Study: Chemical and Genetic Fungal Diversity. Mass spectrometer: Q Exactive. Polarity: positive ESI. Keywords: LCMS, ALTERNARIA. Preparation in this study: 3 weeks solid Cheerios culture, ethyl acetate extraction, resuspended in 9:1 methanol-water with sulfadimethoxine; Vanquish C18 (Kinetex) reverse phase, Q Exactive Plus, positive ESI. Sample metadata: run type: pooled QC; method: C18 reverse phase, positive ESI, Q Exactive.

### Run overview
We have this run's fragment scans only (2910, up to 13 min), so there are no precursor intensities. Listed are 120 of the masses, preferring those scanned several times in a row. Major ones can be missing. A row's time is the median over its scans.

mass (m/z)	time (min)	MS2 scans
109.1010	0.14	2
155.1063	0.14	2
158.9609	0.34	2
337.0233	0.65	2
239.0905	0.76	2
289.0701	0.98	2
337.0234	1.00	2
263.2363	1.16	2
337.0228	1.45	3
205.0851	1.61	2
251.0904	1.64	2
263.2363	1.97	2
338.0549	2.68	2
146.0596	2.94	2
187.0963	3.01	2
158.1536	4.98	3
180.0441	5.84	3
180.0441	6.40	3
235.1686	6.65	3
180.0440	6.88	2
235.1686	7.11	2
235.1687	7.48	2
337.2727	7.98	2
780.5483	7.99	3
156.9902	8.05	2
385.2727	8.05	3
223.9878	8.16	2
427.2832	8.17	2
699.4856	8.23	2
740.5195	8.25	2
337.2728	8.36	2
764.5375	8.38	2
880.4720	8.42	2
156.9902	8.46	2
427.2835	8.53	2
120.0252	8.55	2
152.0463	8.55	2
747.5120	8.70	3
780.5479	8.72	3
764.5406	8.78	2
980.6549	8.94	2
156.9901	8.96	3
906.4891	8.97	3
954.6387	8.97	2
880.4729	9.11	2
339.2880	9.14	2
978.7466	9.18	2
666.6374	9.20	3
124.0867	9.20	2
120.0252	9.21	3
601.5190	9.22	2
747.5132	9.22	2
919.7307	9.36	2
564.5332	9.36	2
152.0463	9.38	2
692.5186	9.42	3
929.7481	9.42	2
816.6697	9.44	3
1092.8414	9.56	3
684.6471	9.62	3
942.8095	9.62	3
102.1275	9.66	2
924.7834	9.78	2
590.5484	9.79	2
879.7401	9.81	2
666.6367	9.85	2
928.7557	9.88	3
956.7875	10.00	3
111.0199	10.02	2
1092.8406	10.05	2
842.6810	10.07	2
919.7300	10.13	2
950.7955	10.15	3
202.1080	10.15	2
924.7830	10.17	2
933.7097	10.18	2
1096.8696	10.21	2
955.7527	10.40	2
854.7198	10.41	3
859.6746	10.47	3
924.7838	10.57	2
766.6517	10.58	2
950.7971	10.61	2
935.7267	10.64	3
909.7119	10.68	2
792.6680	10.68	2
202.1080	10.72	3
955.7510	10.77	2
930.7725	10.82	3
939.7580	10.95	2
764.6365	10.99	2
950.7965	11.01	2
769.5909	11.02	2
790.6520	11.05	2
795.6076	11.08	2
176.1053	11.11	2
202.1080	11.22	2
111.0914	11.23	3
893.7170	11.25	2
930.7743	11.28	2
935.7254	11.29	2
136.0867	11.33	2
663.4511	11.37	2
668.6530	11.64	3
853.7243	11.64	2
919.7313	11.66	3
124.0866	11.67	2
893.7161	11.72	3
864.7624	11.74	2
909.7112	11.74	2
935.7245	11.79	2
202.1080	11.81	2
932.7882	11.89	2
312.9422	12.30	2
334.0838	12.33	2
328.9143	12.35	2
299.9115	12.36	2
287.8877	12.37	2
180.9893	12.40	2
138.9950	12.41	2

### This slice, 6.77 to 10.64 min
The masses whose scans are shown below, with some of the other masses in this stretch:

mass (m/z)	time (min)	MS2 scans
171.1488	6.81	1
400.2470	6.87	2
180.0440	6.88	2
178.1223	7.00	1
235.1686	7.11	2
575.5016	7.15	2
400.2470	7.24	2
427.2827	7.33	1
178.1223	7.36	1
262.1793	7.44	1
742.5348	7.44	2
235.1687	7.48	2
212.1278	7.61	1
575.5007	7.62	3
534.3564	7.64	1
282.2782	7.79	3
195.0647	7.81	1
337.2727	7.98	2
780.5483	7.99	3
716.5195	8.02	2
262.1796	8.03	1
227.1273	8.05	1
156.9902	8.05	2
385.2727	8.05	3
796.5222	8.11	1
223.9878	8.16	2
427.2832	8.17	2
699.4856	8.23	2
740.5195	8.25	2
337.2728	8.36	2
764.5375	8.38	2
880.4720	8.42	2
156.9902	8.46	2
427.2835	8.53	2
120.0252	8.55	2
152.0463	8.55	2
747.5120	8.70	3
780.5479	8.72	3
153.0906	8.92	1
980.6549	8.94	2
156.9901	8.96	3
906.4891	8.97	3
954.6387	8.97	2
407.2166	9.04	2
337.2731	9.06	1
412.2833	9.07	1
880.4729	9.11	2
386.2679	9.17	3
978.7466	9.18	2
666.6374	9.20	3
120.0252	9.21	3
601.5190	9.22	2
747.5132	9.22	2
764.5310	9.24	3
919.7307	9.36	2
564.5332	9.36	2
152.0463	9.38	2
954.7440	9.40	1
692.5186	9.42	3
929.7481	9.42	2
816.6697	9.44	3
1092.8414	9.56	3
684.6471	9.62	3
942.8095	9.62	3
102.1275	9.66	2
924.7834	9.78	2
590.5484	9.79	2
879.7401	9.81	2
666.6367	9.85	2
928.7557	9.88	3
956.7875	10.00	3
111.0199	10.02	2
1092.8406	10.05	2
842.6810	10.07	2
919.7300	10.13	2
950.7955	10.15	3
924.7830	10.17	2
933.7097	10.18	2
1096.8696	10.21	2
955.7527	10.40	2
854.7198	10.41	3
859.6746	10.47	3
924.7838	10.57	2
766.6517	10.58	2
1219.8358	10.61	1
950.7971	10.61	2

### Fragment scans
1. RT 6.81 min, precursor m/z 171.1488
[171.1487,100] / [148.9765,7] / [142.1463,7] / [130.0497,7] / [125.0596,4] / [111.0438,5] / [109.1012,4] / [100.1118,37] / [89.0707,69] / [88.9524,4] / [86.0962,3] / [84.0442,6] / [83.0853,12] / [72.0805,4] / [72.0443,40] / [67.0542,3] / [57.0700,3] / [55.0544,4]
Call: Likely formula C9H18N2O ([M+H]+, ion C9H19N2O+).
Chance of each structure for C9H18N2O [M+H]+: 3-Cyclohexyl-1,1-dimethylurea, CN(C)C(=O)NC1CCCCC1 (7%); 1-Cyclohexyl-3-ethylurea, CCNC(=O)NC1CCCCC1 (4%); not listed (89%)
Annotated peaks: 55.0544 C4H7+; 57.0700 C4H9+; 67.0542 C5H7+; 72.0443 C3H6NO+; 72.0805 C4H10N+; 83.0853 C6H11+; 84.0442 C4H6NO+; 89.0707 C3H9N2O+; 100.1118 C6H14N+; 109.1012 C8H13+; 171.1487 precursor

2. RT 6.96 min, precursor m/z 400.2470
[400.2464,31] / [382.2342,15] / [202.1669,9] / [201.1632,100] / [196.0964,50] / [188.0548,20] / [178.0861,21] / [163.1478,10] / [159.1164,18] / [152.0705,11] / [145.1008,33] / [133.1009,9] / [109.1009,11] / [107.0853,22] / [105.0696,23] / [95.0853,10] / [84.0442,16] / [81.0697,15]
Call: C24H33NO4, [M+H]+: Altersetin or an isomer (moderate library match). CC=CC=CC1C=CC2CC(C)CCC2C1(C)C(O)=C1C(=O)C(C(C)O)N=C1O The spectrum does not separate it from CC=CC=CC1C=CC2CC(C)CCC2C1(C)C(=O)c1c(O)[nH]c(C(C)O)c1O. Belongs to Pyrrolines.
Annotated peaks: 81.0697 C6H9+; 84.0442 C4H6NO+; 95.0853 C7H11+; 105.0696 C8H9+; 107.0853 C8H11+; 109.1009 C8H13+; 133.1009 C10H13+; 145.1008 C11H13+; 152.0705 C8H10NO2+; 159.1164 C12H15+; 163.1478 C12H19+; 178.0861 C10H12NO2+; 196.0964 C10H14NO3+; 201.1632 C15H21+; 400.2464 precursor

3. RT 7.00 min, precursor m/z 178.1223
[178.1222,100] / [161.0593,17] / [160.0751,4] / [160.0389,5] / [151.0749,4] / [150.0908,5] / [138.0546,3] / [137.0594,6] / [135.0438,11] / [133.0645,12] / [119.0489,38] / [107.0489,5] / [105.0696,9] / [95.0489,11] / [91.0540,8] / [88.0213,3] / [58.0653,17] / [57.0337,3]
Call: The ion is C11H16NO+.
Chance of each structure for C11H16NO [M]+: (2-formylphenyl)methyl-trimethylazanium, C[N+](C)(C)Cc1ccccc1C=O (25%); trimethyl(phenacyl)azanium, C[N+](C)(C)CC(=O)c1ccccc1 (4%); (3-formylphenyl)methyl-trimethylazanium, C[N+](C)(C)Cc1cccc(C=O)c1 (3%); not listed (68%)
Annotated peaks: 57.0337 C3H5O+; 58.0653 C3H8N+; 91.0540 C7H7+; 95.0489 C6H7O+; 105.0696 C8H9+; 107.0489 C7H7O+; 119.0489 C8H7O+; 133.0645 C9H9O+; 150.0908 C9H12NO+; 178.1222 precursor

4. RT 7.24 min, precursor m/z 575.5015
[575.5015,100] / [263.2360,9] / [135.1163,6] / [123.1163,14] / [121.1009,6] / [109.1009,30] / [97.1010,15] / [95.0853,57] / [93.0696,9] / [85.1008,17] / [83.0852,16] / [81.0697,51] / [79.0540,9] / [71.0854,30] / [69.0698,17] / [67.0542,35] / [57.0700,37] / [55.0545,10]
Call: The ion is C37H67O4+. Likely class: Glycerolipids.
Annotated peaks: 55.0545 C4H7+; 57.0700 C4H9+; 67.0542 C5H7+; 69.0698 C5H9+; 71.0854 C5H11+; 79.0540 C6H7+; 81.0697 C6H9+; 83.0852 C6H11+; 85.1008 C6H13+; 93.0696 C7H9+; 95.0853 C7H11+; 97.1010 C7H13+; 109.1009 C8H13+; 121.1009 C9H13+; 123.1163 C9H15+; 135.1163 C10H15+; 263.2360 C18H31O+; 575.5015 precursor

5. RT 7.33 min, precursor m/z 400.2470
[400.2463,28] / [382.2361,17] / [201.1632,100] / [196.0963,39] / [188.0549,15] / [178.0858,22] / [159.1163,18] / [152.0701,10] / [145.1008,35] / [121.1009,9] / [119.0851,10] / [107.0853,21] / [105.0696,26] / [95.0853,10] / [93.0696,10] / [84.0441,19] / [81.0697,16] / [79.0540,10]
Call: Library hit: Altersetin; C24H33NO4; [M+H]+; CC=CC=CC1C=CC2CC(C)CCC2C1(C)C(O)=C1C(=O)C(C(C)O)N=C1O. Could also be CC=CC=CC1C=CC2CC(C)CCC2C1(C)C(=O)c1c(O)[nH]c(C(C)O)c1O. Class: Organoheterocyclic compounds / Pyrrolines.
Annotated peaks: 79.0540 C6H7+; 81.0697 C6H9+; 84.0441 C4H6NO+; 93.0696 C7H9+; 95.0853 C7H11+; 105.0696 C8H9+; 107.0853 C8H11+; 119.0851 C9H11+; 121.1009 C9H13+; 145.1008 C11H13+; 152.0701 C8H10NO2+; 159.1163 C12H15+; 178.0858 C10H12NO2+; 196.0963 C10H14NO3+; 201.1632 C15H21+; 382.2361 C24H32NO3+; 400.2463 precursor

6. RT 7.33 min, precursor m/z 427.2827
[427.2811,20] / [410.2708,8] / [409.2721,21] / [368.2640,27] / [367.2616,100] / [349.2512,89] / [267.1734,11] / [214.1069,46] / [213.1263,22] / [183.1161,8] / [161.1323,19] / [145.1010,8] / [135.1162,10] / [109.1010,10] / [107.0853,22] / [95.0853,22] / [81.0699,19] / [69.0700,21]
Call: The ion is C27H39O4+.
Annotated peaks: 69.0700 C5H9+; 81.0699 C6H9+; 95.0853 C7H11+; 107.0853 C8H11+; 109.1010 C8H13+; 135.1162 C10H15+; 145.1010 C11H13+; 161.1323 C12H17+; 183.1161 C14H15+; 213.1263 C15H17O+; 267.1734 C19H23O+; 349.2512 C25H33O+; 367.2616 C25H35O2+; 409.2721 C27H37O3+; 427.2811 precursor

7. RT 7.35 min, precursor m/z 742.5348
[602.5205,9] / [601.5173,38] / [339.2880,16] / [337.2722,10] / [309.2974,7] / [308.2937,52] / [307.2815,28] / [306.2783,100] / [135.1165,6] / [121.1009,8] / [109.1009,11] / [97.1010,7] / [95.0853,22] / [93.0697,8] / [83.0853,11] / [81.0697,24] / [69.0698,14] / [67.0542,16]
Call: Lipid: PE 36:3 (C41H76NO8P, [M+H]+).
Annotated peaks: 67.0542 C5H7+; 69.0698 C5H9+; 81.0697 C6H9+; 83.0853 C6H11+; 93.0697 C7H9+; 95.0853 C7H11+; 97.1010 C7H13+; 109.1009 C8H13+; 121.1009 C9H13+; 135.1165 C10H15+; 306.2783 C20H36NO+; 308.2937 C20H38NO+; 337.2722 C21H37O3+; 339.2880 C21H39O3+; 601.5173 C39H69O4+

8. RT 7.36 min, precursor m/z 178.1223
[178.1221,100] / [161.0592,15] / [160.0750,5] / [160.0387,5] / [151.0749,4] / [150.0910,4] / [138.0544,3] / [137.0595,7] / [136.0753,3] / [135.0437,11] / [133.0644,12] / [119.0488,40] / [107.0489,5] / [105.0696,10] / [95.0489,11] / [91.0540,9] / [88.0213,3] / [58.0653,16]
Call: The ion is C11H16NO+.
Chance of each structure for C11H16NO [M]+: (2-formylphenyl)methyl-trimethylazanium, C[N+](C)(C)Cc1ccccc1C=O (25%); trimethyl(phenacyl)azanium, C[N+](C)(C)CC(=O)c1ccccc1 (4%); (3-formylphenyl)methyl-trimethylazanium, C[N+](C)(C)Cc1cccc(C=O)c1 (3%); not listed (68%)
Annotated peaks: 58.0653 C3H8N+; 91.0540 C7H7+; 95.0489 C6H7O+; 105.0696 C8H9+; 107.0489 C7H7O+; 119.0488 C8H7O+; 133.0644 C9H9O+; 136.0753 C8H10NO+; 150.0910 C9H12NO+; 178.1221 precursor

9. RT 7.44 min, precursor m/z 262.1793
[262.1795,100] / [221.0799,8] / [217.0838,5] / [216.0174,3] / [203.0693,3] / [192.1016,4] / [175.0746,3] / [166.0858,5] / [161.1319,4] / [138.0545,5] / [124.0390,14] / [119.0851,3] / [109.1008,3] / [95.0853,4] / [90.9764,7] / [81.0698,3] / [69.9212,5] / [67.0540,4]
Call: The ion is C16H24NO2+.
Annotated peaks: 67.0540 C5H7+; 81.0698 C6H9+; 95.0853 C7H11+; 109.1008 C8H13+; 119.0851 C9H11+; 124.0390 C6H6NO2+; 138.0545 C7H8NO2+; 161.1319 C12H17+; 166.0858 C9H12NO2+; 175.0746 C11H11O2+; 192.1016 C11H14NO2+; 262.1795 precursor

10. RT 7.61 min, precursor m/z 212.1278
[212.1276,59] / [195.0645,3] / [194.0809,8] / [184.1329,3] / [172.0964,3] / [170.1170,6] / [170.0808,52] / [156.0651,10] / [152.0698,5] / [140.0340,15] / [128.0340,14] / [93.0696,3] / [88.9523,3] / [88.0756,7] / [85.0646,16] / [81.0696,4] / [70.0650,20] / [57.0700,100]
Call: The ion is C11H18NO3+.
Annotated peaks: 57.0700 C4H9+; 70.0650 C4H8N+; 85.0646 C5H9O+; 88.0756 C4H10NO+; 128.0340 C5H6NO3+; 140.0340 C6H6NO3+; 152.0698 C8H10NO2+; 156.0651 C7H10NO3+; 170.0808 C8H12NO3+; 170.1170 C9H16NO2+; 212.1276 precursor

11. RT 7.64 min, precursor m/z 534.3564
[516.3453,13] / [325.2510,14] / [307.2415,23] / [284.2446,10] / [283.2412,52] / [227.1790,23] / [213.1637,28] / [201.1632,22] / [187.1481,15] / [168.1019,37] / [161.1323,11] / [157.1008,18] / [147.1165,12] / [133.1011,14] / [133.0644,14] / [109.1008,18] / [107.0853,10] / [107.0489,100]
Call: Level 4: C34H48NO4+.
Annotated peaks: 107.0489 C7H7O+; 107.0853 C8H11+; 109.1008 C8H13+; 133.0644 C9H9O+; 133.1011 C10H13+; 147.1165 C11H15+; 157.1008 C12H13+; 161.1323 C12H17+; 168.1019 C9H14NO2+; 187.1481 C14H19+; 201.1632 C15H21+; 213.1637 C16H21+; 227.1790 C17H23+; 283.2412 C21H31+; 307.2415 C23H31+; 325.2510 C23H33O+; 516.3453 C34H46NO3+

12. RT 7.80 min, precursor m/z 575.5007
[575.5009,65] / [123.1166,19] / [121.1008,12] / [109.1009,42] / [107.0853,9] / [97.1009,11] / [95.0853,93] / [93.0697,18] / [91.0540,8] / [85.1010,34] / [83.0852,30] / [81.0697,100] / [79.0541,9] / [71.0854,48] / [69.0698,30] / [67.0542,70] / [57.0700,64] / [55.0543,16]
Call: The ion is C37H67O4+. Likely class: Glycerolipids.
Annotated peaks: 55.0543 C4H7+; 57.0700 C4H9+; 67.0542 C5H7+; 69.0698 C5H9+; 71.0854 C5H11+; 79.0541 C6H7+; 81.0697 C6H9+; 83.0852 C6H11+; 85.1010 C6H13+; 91.0540 C7H7+; 93.0697 C7H9+; 95.0853 C7H11+; 97.1009 C7H13+; 107.0853 C8H11+; 109.1009 C8H13+; 121.1008 C9H13+; 123.1166 C9H15+; 575.5009 precursor

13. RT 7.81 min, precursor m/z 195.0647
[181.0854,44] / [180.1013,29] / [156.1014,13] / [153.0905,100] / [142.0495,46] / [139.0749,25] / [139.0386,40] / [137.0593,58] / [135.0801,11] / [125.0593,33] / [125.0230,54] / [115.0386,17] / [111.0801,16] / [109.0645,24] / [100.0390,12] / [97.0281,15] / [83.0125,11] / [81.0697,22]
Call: Likely formula C10H10O4 ([M+H]+, ion C10H11O4+).
Annotated peaks: 81.0697 C6H9+; 83.0125 C4H3O2+; 97.0281 C5H5O2+; 109.0645 C7H9O+; 111.0801 C7H11O+; 115.0386 C5H7O3+; 125.0230 C6H5O3+; 125.0593 C7H9O2+; 137.0593 C8H9O2+; 139.0386 C7H7O3+; 139.0749 C8H11O2+

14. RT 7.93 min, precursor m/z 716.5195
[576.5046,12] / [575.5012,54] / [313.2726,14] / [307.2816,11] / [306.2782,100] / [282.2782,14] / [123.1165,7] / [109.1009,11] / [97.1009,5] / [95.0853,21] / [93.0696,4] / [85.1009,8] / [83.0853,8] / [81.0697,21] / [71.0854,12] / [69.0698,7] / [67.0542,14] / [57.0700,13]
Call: PE 34:2, C39H74NO8P, [M+H]+; phosphatidylethanolamine by its class-specific fragments.
Annotated peaks: 57.0700 C4H9+; 67.0542 C5H7+; 69.0698 C5H9+; 71.0854 C5H11+; 81.0697 C6H9+; 83.0853 C6H11+; 85.1009 C6H13+; 95.0853 C7H11+; 97.1009 C7H13+; 109.1009 C8H13+; 123.1165 C9H15+; 282.2782 C18H36NO+; 306.2782 C20H36NO+; 313.2726 C19H37O3+; 575.5012 C37H67O4+

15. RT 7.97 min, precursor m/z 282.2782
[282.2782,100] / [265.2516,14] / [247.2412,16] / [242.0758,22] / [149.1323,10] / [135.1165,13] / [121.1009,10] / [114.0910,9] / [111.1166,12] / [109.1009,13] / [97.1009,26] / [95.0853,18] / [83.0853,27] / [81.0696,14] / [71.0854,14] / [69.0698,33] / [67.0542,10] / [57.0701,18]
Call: The ion is C18H36NO+. Likely class: Fatty Acyls.
Annotated peaks: 57.0701 C4H9+; 67.0542 C5H7+; 69.0698 C5H9+; 71.0854 C5H11+; 81.0696 C6H9+; 83.0853 C6H11+; 95.0853 C7H11+; 97.1009 C7H13+; 109.1009 C8H13+; 111.1166 C8H15+; 114.0910 C6H12NO+; 121.1009 C9H13+; 135.1165 C10H15+; 149.1323 C11H17+; 247.2412 C18H31+; 265.2516 C18H33O+; 282.2782 precursor

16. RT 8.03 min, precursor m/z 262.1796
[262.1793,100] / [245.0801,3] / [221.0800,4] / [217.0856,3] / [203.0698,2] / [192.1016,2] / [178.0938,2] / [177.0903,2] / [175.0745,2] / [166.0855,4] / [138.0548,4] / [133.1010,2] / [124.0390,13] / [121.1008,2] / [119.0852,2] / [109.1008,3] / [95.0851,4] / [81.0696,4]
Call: The ion is C16H24NO2+.
Annotated peaks: 81.0696 C6H9+; 95.0851 C7H11+; 109.1008 C8H13+; 119.0852 C9H11+; 121.1008 C9H13+; 124.0390 C6H6NO2+; 133.1010 C10H13+; 138.0548 C7H8NO2+; 166.0855 C9H12NO2+; 175.0745 C11H11O2+; 177.0903 C11H13O2+; 192.1016 C11H14NO2+; 262.1793 precursor

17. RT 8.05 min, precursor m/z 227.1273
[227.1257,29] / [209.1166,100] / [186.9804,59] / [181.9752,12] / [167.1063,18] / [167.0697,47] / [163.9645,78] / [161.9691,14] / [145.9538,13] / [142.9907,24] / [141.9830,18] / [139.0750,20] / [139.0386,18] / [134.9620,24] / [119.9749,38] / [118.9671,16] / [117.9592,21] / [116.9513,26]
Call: The ion is C12H19O4+. This scan alone may not settle the call. Some main peaks are unassigned, so the spectrum may be mixed.

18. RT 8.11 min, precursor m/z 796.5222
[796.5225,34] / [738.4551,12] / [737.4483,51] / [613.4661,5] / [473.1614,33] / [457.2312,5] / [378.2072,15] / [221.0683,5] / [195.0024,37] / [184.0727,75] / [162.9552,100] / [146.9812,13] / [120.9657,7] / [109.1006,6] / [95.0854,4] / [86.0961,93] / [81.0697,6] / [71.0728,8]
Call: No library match. No confident formula. Mass differences fit C3H9N to 737.4483. Fragments with one fitting formula: 109.1006 C8H13+, 86.0961 C5H12N+, 81.0697 C6H9+.

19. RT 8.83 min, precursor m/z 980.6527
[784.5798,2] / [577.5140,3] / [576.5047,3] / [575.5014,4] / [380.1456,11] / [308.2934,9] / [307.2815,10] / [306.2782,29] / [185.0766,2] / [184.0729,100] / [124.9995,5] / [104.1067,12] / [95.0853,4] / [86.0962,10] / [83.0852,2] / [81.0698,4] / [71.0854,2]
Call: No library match. No confident formula. Fragments with one fitting formula: 104.1067 C5H14NO+, 86.0962 C5H12N+.

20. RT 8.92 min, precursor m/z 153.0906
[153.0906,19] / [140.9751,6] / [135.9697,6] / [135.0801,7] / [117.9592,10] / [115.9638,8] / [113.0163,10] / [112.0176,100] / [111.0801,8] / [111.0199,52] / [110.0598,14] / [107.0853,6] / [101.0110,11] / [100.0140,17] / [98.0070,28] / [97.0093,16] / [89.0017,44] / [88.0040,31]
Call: The ion is C9H13O2+. This scan alone may not settle the call. Some main peaks are unassigned, so the spectrum may be mixed.

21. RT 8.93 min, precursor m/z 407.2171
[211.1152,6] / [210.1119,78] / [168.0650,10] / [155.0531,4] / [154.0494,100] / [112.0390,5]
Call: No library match. Tentative formulas, best first: C21H31N2O6+, score 0.26. Fragments with one fitting formula: 168.0650 C8H10NO3+, 154.0494 C7H8NO3+, 112.0390 C5H6NO2+.

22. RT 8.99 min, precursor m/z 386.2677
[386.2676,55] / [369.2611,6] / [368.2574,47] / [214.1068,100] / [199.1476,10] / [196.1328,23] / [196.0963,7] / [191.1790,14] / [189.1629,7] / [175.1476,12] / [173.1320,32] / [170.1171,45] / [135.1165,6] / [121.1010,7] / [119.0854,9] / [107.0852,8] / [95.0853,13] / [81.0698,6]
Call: Likely formula C24H35NO3 ([M+H]+, ion C24H36NO3+).
Annotated peaks: 81.0698 C6H9+; 95.0853 C7H11+; 107.0852 C8H11+; 119.0854 C9H11+; 121.1010 C9H13+; 135.1165 C10H15+; 170.1171 C9H16NO2+; 173.1320 C13H17+; 175.1476 C13H19+; 189.1629 C14H21+; 191.1790 C14H23+; 196.0963 C10H14NO3+; 196.1328 C11H18NO2+; 199.1476 C15H19+; 368.2574 C24H34NO2+; 386.2676 precursor

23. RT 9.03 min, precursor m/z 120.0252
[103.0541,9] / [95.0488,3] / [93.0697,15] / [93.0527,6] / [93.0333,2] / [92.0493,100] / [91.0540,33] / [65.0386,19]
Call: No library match. No confident formula.

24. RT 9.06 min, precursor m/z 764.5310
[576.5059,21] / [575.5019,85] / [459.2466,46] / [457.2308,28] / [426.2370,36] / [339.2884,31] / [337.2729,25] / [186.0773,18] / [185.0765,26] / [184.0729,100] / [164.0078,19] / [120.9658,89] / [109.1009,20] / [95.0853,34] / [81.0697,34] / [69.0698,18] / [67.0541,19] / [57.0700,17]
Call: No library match. No confident formula. Fragments with one fitting formula: 109.1009 C8H13+, 95.0853 C7H11+, 81.0697 C6H9+, 69.0698 C5H9+, 67.0541 C5H7+, 57.0700 C4H9+.

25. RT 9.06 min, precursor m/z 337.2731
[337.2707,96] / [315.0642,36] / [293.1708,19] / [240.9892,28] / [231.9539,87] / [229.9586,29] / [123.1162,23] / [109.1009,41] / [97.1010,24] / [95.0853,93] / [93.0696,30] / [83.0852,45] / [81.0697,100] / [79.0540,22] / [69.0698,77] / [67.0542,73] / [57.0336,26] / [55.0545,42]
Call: Probably MG 18:2, C21H38O4, as [M+H-H2O]+.
Annotated peaks: 55.0545 C4H7+; 57.0336 C3H5O+; 67.0542 C5H7+; 69.0698 C5H9+; 79.0540 C6H7+; 81.0697 C6H9+; 83.0852 C6H11+; 93.0696 C7H9+; 95.0853 C7H11+; 97.1010 C7H13+; 109.1009 C8H13+; 123.1162 C9H15+; 337.2707 precursor

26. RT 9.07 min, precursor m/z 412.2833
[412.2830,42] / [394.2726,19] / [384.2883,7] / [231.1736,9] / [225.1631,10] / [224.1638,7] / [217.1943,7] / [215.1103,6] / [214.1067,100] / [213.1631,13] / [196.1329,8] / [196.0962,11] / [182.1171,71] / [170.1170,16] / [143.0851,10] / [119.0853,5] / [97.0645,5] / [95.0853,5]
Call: The ion is C26H38NO3+. Likely class: Prenol lipids.
Annotated peaks: 95.0853 C7H11+; 97.0645 C6H9O+; 119.0853 C9H11+; 143.0851 C11H11+; 170.1170 C9H16NO2+; 182.1171 C10H16NO2+; 196.0962 C10H14NO3+; 196.1329 C11H18NO2+; 213.1631 C16H21+; 217.1943 C16H25+; 224.1638 C13H22NO2+; 225.1631 C17H21+; 231.1736 C16H23O+; 384.2883 C25H38NO2+; 394.2726 C26H36NO2+; 412.2830 precursor

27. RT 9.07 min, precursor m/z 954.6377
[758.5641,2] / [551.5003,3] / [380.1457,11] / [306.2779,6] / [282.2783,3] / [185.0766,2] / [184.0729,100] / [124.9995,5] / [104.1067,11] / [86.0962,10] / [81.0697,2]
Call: Ion formula probably C52H93NO12P+.
Annotated peaks: 86.0962 C5H12N+; 104.1067 C5H14NO+; 124.9995 C2H6O4P+; 184.0729 C5H15NO4P+; 306.2779 C20H36NO+; 380.1457 C15H27NO8P+

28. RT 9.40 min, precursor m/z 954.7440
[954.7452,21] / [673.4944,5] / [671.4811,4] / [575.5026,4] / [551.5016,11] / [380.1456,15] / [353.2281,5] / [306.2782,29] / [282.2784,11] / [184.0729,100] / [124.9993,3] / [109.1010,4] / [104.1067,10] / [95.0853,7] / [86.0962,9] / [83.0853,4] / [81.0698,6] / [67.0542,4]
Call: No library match. No confident formula. Fragments with one fitting formula: 104.1067 C5H14NO+, 95.0853 C7H11+, 86.0962 C5H12N+, 81.0698 C6H9+.

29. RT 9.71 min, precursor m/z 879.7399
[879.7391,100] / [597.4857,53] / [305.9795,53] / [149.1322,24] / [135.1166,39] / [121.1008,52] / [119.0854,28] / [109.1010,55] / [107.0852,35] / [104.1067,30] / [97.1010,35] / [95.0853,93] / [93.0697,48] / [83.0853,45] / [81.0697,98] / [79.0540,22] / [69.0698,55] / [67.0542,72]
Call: Ion formula probably C57H99O6+.
Annotated peaks: 67.0542 C5H7+; 69.0698 C5H9+; 79.0540 C6H7+; 81.0697 C6H9+; 83.0853 C6H11+; 93.0697 C7H9+; 95.0853 C7H11+; 97.1010 C7H13+; 107.0852 C8H11+; 109.1010 C8H13+; 119.0854 C9H11+; 121.1008 C9H13+; 135.1166 C10H15+; 149.1322 C11H17+; 597.4857 C39H65O4+; 879.7391 precursor

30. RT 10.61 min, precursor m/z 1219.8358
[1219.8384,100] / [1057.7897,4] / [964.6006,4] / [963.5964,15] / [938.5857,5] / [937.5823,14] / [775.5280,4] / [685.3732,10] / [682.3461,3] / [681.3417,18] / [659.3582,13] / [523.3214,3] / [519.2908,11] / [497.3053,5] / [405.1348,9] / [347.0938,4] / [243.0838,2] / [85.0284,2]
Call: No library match. No confident formula. Fragments with one fitting formula: 85.0284 C4H5O2+.

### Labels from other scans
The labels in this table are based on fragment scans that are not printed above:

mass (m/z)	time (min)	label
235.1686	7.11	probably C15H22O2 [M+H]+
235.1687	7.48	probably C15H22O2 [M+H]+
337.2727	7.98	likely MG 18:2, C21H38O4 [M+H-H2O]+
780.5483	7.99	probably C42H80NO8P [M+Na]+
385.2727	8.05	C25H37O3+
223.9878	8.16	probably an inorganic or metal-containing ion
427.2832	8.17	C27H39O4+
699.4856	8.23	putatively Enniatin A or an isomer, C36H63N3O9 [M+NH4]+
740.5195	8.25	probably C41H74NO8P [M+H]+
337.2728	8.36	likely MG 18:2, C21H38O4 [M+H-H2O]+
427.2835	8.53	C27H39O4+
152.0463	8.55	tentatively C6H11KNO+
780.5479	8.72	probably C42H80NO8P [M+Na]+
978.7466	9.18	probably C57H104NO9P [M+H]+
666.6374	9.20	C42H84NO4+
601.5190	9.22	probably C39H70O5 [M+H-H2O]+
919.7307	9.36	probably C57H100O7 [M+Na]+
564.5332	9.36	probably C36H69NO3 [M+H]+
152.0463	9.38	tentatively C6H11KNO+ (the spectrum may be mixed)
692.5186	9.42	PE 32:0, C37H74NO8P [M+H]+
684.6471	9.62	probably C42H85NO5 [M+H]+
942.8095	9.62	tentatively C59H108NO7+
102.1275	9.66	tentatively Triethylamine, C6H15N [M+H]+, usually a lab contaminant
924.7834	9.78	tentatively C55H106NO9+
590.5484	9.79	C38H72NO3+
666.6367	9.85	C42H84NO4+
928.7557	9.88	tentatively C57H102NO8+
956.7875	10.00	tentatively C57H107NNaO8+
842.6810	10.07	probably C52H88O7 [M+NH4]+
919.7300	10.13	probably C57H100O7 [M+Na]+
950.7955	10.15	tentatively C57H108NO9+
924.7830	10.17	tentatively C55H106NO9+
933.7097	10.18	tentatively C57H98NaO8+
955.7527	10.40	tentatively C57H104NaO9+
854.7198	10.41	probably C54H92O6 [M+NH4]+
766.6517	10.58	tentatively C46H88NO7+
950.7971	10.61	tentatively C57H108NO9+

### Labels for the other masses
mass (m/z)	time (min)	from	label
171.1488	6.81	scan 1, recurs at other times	probably C9H18N2O [M+H]+ (perhaps background, or a peak's tail)
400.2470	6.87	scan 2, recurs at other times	tentatively Altersetin or an isomer, C24H33NO4 [M+H]+ (perhaps background, or a peak's tail)
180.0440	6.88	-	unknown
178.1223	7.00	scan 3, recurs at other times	C11H16NO+ (perhaps background, or a peak's tail)
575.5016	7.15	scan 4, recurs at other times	C37H67O4+ (perhaps background, or a peak's tail)
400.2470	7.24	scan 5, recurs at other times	putatively Altersetin or an isomer, C24H33NO4 [M+H]+ (perhaps background, or a peak's tail)
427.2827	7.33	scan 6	C27H39O4+
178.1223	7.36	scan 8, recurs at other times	C11H16NO+ (perhaps background, or a peak's tail)
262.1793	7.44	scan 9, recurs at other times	C16H24NO2+ (perhaps background, or a peak's tail)
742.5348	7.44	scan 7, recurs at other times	PE 36:3, C41H76NO8P [M+H]+ (perhaps background, or a peak's tail)
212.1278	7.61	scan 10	C11H18NO3+
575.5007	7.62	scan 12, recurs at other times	C37H67O4+ (perhaps background, or a peak's tail)
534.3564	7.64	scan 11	C34H48NO4+
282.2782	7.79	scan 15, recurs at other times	C18H36NO+ (perhaps background, or a peak's tail)
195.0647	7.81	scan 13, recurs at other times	probably C10H10O4 [M+H]+ (perhaps background, or a peak's tail)
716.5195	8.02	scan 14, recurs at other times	PE 34:2, C39H74NO8P [M+H]+ (perhaps background, or a peak's tail)
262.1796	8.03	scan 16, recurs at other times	C16H24NO2+ (perhaps background, or a peak's tail)
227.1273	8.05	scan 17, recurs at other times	probably C12H19O4+ (the spectrum may be mixed) (perhaps background, or a peak's tail)
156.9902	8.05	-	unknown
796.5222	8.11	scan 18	unknown
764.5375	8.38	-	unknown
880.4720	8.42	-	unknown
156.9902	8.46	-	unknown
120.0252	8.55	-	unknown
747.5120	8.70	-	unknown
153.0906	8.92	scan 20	probably C9H13O2+ (the spectrum may be mixed)
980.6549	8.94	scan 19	unknown
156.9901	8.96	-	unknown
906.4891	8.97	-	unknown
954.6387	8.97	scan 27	tentatively C52H93NO12P+
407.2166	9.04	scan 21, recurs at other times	unknown (perhaps background, or a peak's tail)
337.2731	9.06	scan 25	likely MG 18:2, C21H38O4 [M+H-H2O]+
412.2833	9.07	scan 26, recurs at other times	C26H38NO3+ (perhaps background, or a peak's tail)
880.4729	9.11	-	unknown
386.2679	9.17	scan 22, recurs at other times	probably C24H35NO3 [M+H]+ (perhaps background, or a peak's tail)
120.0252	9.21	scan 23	unknown
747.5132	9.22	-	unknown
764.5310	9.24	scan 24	unknown
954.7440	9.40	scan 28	unknown
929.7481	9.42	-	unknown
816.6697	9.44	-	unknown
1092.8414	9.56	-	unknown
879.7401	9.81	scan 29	tentatively C57H99O6+
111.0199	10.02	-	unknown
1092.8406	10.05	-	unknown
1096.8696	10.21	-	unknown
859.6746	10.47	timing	probably [M+Na]+ of the molecule that gives 854.7198 (C54H92O6)
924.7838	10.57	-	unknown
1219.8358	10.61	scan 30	unknown

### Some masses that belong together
- At 10.41 min, 2 masses probably come from one molecule, C54H92O6: 854.7198 [M+NH4]+ and 859.6746 [M+Na]+.